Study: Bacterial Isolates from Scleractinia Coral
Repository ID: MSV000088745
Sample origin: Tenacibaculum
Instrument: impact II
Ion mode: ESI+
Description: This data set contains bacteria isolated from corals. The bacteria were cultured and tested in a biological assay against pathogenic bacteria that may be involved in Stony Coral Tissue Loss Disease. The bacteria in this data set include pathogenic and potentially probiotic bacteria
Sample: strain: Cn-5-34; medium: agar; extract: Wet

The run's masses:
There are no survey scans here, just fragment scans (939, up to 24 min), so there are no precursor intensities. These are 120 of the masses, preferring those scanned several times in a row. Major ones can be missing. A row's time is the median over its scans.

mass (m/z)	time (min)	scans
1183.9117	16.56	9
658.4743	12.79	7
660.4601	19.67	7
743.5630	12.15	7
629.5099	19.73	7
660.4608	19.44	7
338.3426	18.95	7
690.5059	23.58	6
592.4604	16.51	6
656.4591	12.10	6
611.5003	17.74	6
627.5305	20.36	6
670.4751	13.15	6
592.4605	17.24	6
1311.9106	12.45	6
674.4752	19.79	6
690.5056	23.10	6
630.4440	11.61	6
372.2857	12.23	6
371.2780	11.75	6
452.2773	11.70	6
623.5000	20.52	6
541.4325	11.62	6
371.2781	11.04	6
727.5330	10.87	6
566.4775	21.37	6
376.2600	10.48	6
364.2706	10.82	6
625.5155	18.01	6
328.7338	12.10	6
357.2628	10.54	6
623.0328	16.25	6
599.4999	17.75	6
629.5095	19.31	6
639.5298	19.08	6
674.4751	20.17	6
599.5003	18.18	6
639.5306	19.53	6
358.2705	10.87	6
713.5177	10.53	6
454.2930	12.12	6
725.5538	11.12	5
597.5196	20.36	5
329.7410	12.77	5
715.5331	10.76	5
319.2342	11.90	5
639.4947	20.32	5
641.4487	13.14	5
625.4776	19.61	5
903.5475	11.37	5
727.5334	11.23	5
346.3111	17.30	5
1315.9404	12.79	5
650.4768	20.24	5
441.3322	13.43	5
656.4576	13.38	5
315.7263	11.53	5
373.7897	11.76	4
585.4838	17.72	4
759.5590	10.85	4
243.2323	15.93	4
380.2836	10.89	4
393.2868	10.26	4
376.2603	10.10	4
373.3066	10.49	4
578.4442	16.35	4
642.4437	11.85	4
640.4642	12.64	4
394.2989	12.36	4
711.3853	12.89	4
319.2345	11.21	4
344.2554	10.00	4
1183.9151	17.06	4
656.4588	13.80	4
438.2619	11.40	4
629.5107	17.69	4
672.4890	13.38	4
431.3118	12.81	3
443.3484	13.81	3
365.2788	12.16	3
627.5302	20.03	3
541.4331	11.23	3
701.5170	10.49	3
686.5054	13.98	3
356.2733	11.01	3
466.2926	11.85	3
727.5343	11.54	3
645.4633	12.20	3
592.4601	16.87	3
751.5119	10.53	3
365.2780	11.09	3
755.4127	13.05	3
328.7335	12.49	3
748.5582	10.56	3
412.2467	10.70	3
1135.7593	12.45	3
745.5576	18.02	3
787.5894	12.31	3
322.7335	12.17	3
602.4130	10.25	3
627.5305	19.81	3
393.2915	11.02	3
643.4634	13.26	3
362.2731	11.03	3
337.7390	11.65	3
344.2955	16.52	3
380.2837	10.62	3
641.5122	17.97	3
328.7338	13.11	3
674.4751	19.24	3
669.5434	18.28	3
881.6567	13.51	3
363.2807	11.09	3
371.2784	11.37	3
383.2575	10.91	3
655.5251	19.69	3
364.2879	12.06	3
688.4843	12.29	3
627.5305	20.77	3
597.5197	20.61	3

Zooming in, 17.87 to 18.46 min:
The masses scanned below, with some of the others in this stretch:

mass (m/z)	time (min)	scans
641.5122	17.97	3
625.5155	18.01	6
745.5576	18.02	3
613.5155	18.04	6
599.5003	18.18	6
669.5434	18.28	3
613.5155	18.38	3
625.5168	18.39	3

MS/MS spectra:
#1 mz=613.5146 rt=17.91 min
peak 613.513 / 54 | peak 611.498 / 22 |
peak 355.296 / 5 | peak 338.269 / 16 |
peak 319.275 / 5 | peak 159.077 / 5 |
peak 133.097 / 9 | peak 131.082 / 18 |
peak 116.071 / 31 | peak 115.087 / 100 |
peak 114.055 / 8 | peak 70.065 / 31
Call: C35H69N2O6+; most likely C35H68N2O6 as [M+H]+. No structure assigned. (p = 0.97). Class: Carboxylic acids and derivatives.
Ranked candidates for C35H68N2O6 [M+H]+:
  0.17 CC(C)CCCCCCCCCC(O)CC(=O)OC(CCCCCCCCCC(C)C)CC(=O)NC(CCCN)C(=O)O (in silico)
  0.83 other
Peaks:
  613.513 C35H69N2O6+ (precursor)
  355.296 C20H39N2O3+
  338.269 C20H36NO3+
  319.275 C20H35N2O+
  159.077 C6H11N2O3+
  133.097 C5H13N2O2+
  131.082 C5H11N2O2+
  116.071 C5H10NO2+
  115.087 C5H11N2O+
  114.055 C5H8NO2+
  70.065 C4H8N+

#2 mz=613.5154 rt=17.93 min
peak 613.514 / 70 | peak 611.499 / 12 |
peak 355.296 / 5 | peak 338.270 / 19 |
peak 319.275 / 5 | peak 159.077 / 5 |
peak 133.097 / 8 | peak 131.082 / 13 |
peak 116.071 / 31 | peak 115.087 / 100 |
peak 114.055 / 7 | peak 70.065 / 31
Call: C35H69N2O6+; most likely C35H68N2O6 as [M+H]+. No structure assigned. (p = 0.98). Class: Carboxylic acids and derivatives.
Ranked candidates for C35H68N2O6 [M+H]+:
  0.17 CC(C)CCCCCCCCCC(O)CC(=O)OC(CCCCCCCCCC(C)C)CC(=O)NC(CCCN)C(=O)O (in silico)
  0.83 other
Peaks:
  613.514 C35H69N2O6+ (precursor)
  355.296 C20H39N2O3+
  338.270 C20H36NO3+
  319.275 C20H35N2O+
  159.077 C6H11N2O3+
  133.097 C5H13N2O2+
  131.082 C5H11N2O2+
  116.071 C5H10NO2+
  115.087 C5H11N2O+
  114.055 C5H8NO2+
  70.065 C4H8N+

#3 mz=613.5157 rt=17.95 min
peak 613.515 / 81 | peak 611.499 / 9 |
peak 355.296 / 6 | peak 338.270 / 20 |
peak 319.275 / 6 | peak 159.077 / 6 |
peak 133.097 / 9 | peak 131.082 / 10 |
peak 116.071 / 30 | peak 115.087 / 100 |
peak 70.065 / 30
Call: C35H69N2O6+; most likely C35H68N2O6 as [M+H]+. No structure assigned. (p = 0.98). Class: Carboxylic acids and derivatives.
Ranked candidates for C35H68N2O6 [M+H]+:
  0.17 CC(C)CCCCCCCCCC(O)CC(=O)OC(CCCCCCCCCC(C)C)CC(=O)NC(CCCN)C(=O)O (in silico)
  0.83 other
Peaks:
  613.515 C35H69N2O6+ (precursor)
  355.296 C20H39N2O3+
  338.270 C20H36NO3+
  319.275 C20H35N2O+
  159.077 C6H11N2O3+
  133.097 C5H13N2O2+
  131.082 C5H11N2O2+
  116.071 C5H10NO2+
  115.087 C5H11N2O+
  70.065 C4H8N+

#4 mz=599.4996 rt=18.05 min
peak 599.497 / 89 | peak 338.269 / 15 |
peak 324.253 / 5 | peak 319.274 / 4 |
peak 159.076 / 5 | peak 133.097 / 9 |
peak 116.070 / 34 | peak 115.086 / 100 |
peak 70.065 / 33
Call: C34H67N2O6+; most likely C34H66N2O6 as [M+H]+. No structure assigned. (p = 0.89). Class: Carboxylic acids and derivatives.
Peaks:
  599.497 C34H67N2O6+ (precursor)
  338.269 C20H36NO3+
  324.253 C19H34NO3+
  319.274 C20H35N2O+
  159.076 C6H11N2O3+
  133.097 C5H13N2O2+
  116.070 C5H10NO2+
  115.086 C5H11N2O+
  70.065 C4H8N+

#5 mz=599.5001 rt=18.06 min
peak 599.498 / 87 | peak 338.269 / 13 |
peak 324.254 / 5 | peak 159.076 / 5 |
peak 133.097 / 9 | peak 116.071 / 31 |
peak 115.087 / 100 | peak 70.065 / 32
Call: C34H67N2O6+; most likely C34H66N2O6 as [M+H]+. No structure assigned. (p = 0.89). Class: Carboxylic acids and derivatives.
Peaks:
  599.498 C34H67N2O6+ (precursor)
  338.269 C20H36NO3+
  324.254 C19H34NO3+
  159.076 C6H11N2O3+
  133.097 C5H13N2O2+
  116.071 C5H10NO2+
  115.087 C5H11N2O+
  70.065 C4H8N+

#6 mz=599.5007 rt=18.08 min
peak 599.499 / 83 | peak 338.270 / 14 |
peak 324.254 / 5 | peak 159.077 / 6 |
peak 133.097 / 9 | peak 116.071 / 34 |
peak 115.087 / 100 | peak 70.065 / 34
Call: C34H67N2O6+; most likely C34H66N2O6 as [M+H]+. No structure assigned. (p = 0.89). Class: Carboxylic acids and derivatives.
Peaks:
  599.499 C34H67N2O6+ (precursor)
  338.270 C20H36NO3+
  324.254 C19H34NO3+
  159.077 C6H11N2O3+
  133.097 C5H13N2O2+
  116.071 C5H10NO2+
  115.087 C5H11N2O+
  70.065 C4H8N+

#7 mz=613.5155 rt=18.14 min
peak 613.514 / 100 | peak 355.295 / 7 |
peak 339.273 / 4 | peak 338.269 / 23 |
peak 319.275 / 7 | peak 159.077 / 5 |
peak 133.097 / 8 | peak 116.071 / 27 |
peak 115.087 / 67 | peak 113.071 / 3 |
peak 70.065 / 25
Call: C35H69N2O6+; most likely C35H68N2O6 as [M+H]+. No structure assigned. (p = 0.99). Class: Carboxylic acids and derivatives.
Ranked candidates for C35H68N2O6 [M+H]+:
  0.17 CC(C)CCCCCCCCCC(O)CC(=O)OC(CCCCCCCCCC(C)C)CC(=O)NC(CCCN)C(=O)O (in silico)
  0.83 other
Peaks:
  613.514 C35H69N2O6+ (precursor)
  355.295 C20H39N2O3+
  338.269 C20H36NO3+
  319.275 C20H35N2O+
  159.077 C6H11N2O3+
  133.097 C5H13N2O2+
  116.071 C5H10NO2+
  115.087 C5H11N2O+
  113.071 C5H9N2O+
  70.065 C4H8N+

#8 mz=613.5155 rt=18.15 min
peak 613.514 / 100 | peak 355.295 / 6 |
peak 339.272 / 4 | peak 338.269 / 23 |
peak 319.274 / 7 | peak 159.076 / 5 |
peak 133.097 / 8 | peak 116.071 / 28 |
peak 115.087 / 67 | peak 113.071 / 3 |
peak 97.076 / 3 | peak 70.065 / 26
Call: C35H69N2O6+; most likely C35H68N2O6 as [M+H]+. No structure assigned. (p = 0.99). Class: Carboxylic acids and derivatives.
Ranked candidates for C35H68N2O6 [M+H]+:
  0.17 CC(C)CCCCCCCCCC(O)CC(=O)OC(CCCCCCCCCC(C)C)CC(=O)NC(CCCN)C(=O)O (in silico)
  0.83 other
Peaks:
  613.514 C35H69N2O6+ (precursor)
  355.295 C20H39N2O3+
  338.269 C20H36NO3+
  319.274 C20H35N2O+
  159.076 C6H11N2O3+
  133.097 C5H13N2O2+
  116.071 C5H10NO2+
  115.087 C5H11N2O+
  113.071 C5H9N2O+
  97.076 C5H9N2+
  70.065 C4H8N+

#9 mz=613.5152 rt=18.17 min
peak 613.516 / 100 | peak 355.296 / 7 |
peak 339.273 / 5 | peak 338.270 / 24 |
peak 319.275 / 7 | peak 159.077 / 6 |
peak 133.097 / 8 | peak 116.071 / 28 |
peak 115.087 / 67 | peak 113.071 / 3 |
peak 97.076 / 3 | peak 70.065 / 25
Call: C35H69N2O6+; most likely C35H68N2O6 as [M+H]+. No structure assigned. (p = 0.95). Class: Carboxylic acids and derivatives.
Ranked candidates for C35H68N2O6 [M+H]+:
  0.13 CC(C)CCCCCCCCCC(O)CC(=O)OC(CCCCCCCCCC(C)C)CC(=O)NC(CCCN)C(=O)O (in silico)
  0.87 other
Peaks:
  613.516 C35H69N2O6+ (precursor)
  355.296 C20H39N2O3+
  338.270 C20H36NO3+
  319.275 C20H35N2O+
  159.077 C6H11N2O3+
  133.097 C5H13N2O2+
  116.071 C5H10NO2+
  115.087 C5H11N2O+
  113.071 C5H9N2O+
  97.076 C5H9N2+
  70.065 C4H8N+

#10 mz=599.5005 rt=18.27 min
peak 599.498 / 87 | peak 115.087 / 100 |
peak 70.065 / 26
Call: Ion formula probably C34H67N2O6+. (p = 0.88). Class: Carboxylic acids and derivatives. This scan alone may not settle the call.
Peaks:
  599.498 C34H67N2O6+ (precursor)
  115.087 C5H11N2O+
  70.065 C4H8N+

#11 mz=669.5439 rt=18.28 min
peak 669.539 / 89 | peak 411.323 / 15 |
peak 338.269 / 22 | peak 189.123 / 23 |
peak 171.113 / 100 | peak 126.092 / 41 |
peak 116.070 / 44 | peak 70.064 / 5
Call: Small ions: 126.092 C7H12NO+, 116.070 C5H10NO2+, 70.064 C4H8N+. Formula candidates: C38H73N2O7+, score 0.13.

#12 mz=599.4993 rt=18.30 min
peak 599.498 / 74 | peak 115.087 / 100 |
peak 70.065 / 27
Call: Ion formula probably C34H67N2O6+. (p = 0.86). Class: Carboxylic acids and derivatives. This scan alone may not settle the call.
Peaks:
  599.498 C34H67N2O6+ (precursor)
  115.087 C5H11N2O+
  70.065 C4H8N+

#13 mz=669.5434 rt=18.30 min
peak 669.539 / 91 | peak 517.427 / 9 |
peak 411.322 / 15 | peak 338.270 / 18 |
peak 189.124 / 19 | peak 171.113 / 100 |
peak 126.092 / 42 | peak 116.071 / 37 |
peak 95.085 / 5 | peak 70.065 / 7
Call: Small ions: 126.092 C7H12NO+, 116.071 C5H10NO2+, 95.085 C7H11+, 70.065 C4H8N+. Formula candidates: C38H73N2O7+, score 0.17.

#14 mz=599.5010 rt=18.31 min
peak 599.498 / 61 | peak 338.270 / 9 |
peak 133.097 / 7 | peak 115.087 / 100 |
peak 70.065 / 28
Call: Ion formula probably C34H67N2O6+. This scan alone may not settle the call. (p = 0.69).
Peaks:
  599.498 C34H67N2O6+ (precursor)
  338.270 C20H36NO3+
  133.097 C5H13N2O2+
  115.087 C5H11N2O+
  70.065 C4H8N+

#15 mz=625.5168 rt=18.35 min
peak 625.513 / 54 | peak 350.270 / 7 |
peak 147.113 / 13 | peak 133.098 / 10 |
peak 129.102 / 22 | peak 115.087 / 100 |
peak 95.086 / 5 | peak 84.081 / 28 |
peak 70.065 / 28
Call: C36H69N2O6+; most likely C36H68N2O6 as [M+H]+. No structure assigned. (p = 0.89). Class: Carboxylic acids and derivatives.
Peaks:
  625.513 C36H69N2O6+ (precursor)
  350.270 C21H36NO3+
  147.113 C6H15N2O2+
  133.098 C5H13N2O2+
  129.102 C6H13N2O+
  115.087 C5H11N2O+
  95.086 C7H11+
  84.081 C5H10N+
  70.065 C4H8N+

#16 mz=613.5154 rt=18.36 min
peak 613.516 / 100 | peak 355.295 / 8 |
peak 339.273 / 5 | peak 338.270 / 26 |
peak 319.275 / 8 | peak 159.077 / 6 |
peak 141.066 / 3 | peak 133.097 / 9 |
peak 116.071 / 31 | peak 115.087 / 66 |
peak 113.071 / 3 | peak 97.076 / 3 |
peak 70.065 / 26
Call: C35H69N2O6+; most likely C35H68N2O6 as [M+H]+. No structure assigned. (p = 0.99). Class: Carboxylic acids and derivatives.
Ranked candidates for C35H68N2O6 [M+H]+:
  0.17 CC(C)CCCCCCCCCC(O)CC(=O)OC(CCCCCCCCCC(C)C)CC(=O)NC(CCCN)C(=O)O (in silico)
  0.83 other
Peaks:
  613.516 C35H69N2O6+ (precursor)
  355.295 C20H39N2O3+
  338.270 C20H36NO3+
  319.275 C20H35N2O+
  159.077 C6H11N2O3+
  141.066 C6H9N2O2+
  133.097 C5H13N2O2+
  116.071 C5H10NO2+
  115.087 C5H11N2O+
  113.071 C5H9N2O+
  97.076 C5H9N2+
  70.065 C4H8N+

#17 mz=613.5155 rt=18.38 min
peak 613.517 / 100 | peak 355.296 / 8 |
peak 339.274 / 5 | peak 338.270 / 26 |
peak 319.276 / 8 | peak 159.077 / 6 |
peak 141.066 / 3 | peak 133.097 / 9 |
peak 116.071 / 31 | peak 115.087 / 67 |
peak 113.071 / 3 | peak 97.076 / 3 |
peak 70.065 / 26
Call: C35H69N2O6+; most likely C35H68N2O6 as [M+H]+. No structure assigned. (p = 0.99). Class: Carboxylic acids and derivatives.
Ranked candidates for C35H68N2O6 [M+H]+:
  0.17 CC(C)CCCCCCCCCC(O)CC(=O)OC(CCCCCCCCCC(C)C)CC(=O)NC(CCCN)C(=O)O (in silico)
  0.83 other
Peaks:
  613.517 C35H69N2O6+ (precursor)
  355.296 C20H39N2O3+
  338.270 C20H36NO3+
  319.276 C20H35N2O+
  159.077 C6H11N2O3+
  141.066 C6H9N2O2+
  133.097 C5H13N2O2+
  116.071 C5H10NO2+
  115.087 C5H11N2O+
  113.071 C5H9N2O+
  97.076 C5H9N2+
  70.065 C4H8N+

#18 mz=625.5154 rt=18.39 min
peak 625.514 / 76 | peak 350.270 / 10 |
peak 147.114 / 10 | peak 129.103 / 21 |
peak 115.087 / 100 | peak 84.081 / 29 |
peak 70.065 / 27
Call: C36H69N2O6+; most likely C36H68N2O6 as [M+H]+. No structure assigned. (p = 0.89). Class: Carboxylic acids and derivatives.
Peaks:
  625.514 C36H69N2O6+ (precursor)
  350.270 C21H36NO3+
  147.114 C6H15N2O2+
  129.103 C6H13N2O+
  115.087 C5H11N2O+
  84.081 C5H10N+
  70.065 C4H8N+

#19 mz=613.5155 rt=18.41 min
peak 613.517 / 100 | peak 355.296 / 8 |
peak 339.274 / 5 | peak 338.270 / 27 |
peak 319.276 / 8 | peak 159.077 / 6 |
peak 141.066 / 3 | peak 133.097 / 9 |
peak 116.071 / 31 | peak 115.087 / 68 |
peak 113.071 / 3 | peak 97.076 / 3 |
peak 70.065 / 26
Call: C35H69N2O6+; most likely C35H68N2O6 as [M+H]+. No structure assigned. (p = 0.99). Class: Carboxylic acids and derivatives.
Ranked candidates for C35H68N2O6 [M+H]+:
  0.17 CC(C)CCCCCCCCCC(O)CC(=O)OC(CCCCCCCCCC(C)C)CC(=O)NC(CCCN)C(=O)O (in silico)
  0.83 other
Peaks:
  613.517 C35H69N2O6+ (precursor)
  355.296 C20H39N2O3+
  338.270 C20H36NO3+
  319.276 C20H35N2O+
  159.077 C6H11N2O3+
  141.066 C6H9N2O2+
  133.097 C5H13N2O2+
  116.071 C5H10NO2+
  115.087 C5H11N2O+
  113.071 C5H9N2O+
  97.076 C5H9N2+
  70.065 C4H8N+

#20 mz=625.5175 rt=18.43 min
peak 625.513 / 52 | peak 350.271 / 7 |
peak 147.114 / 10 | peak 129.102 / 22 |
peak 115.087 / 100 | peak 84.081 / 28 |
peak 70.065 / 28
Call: C36H69N2O6+; most likely C36H68N2O6 as [M+H]+. No structure assigned. (p = 0.89). Class: Carboxylic acids and derivatives.
Peaks:
  625.513 C36H69N2O6+ (precursor)
  350.271 C21H36NO3+
  147.114 C6H15N2O2+
  129.102 C6H13N2O+
  115.087 C5H11N2O+
  84.081 C5H10N+
  70.065 C4H8N+

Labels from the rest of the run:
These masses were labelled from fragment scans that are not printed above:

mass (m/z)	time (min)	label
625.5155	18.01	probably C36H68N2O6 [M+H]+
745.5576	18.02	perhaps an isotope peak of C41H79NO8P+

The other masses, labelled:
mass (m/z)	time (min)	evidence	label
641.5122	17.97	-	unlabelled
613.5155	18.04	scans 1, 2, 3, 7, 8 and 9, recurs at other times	probably C35H68N2O6 [M+H]+ (perhaps background, or a peak's tail)
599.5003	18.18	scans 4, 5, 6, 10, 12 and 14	probably C34H66N2O6 [M+H]+
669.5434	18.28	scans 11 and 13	unlabelled
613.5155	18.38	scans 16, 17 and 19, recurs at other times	probably C35H68N2O6 [M+H]+ (perhaps background, or a peak's tail)
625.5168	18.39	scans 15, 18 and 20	probably C36H68N2O6 [M+H]+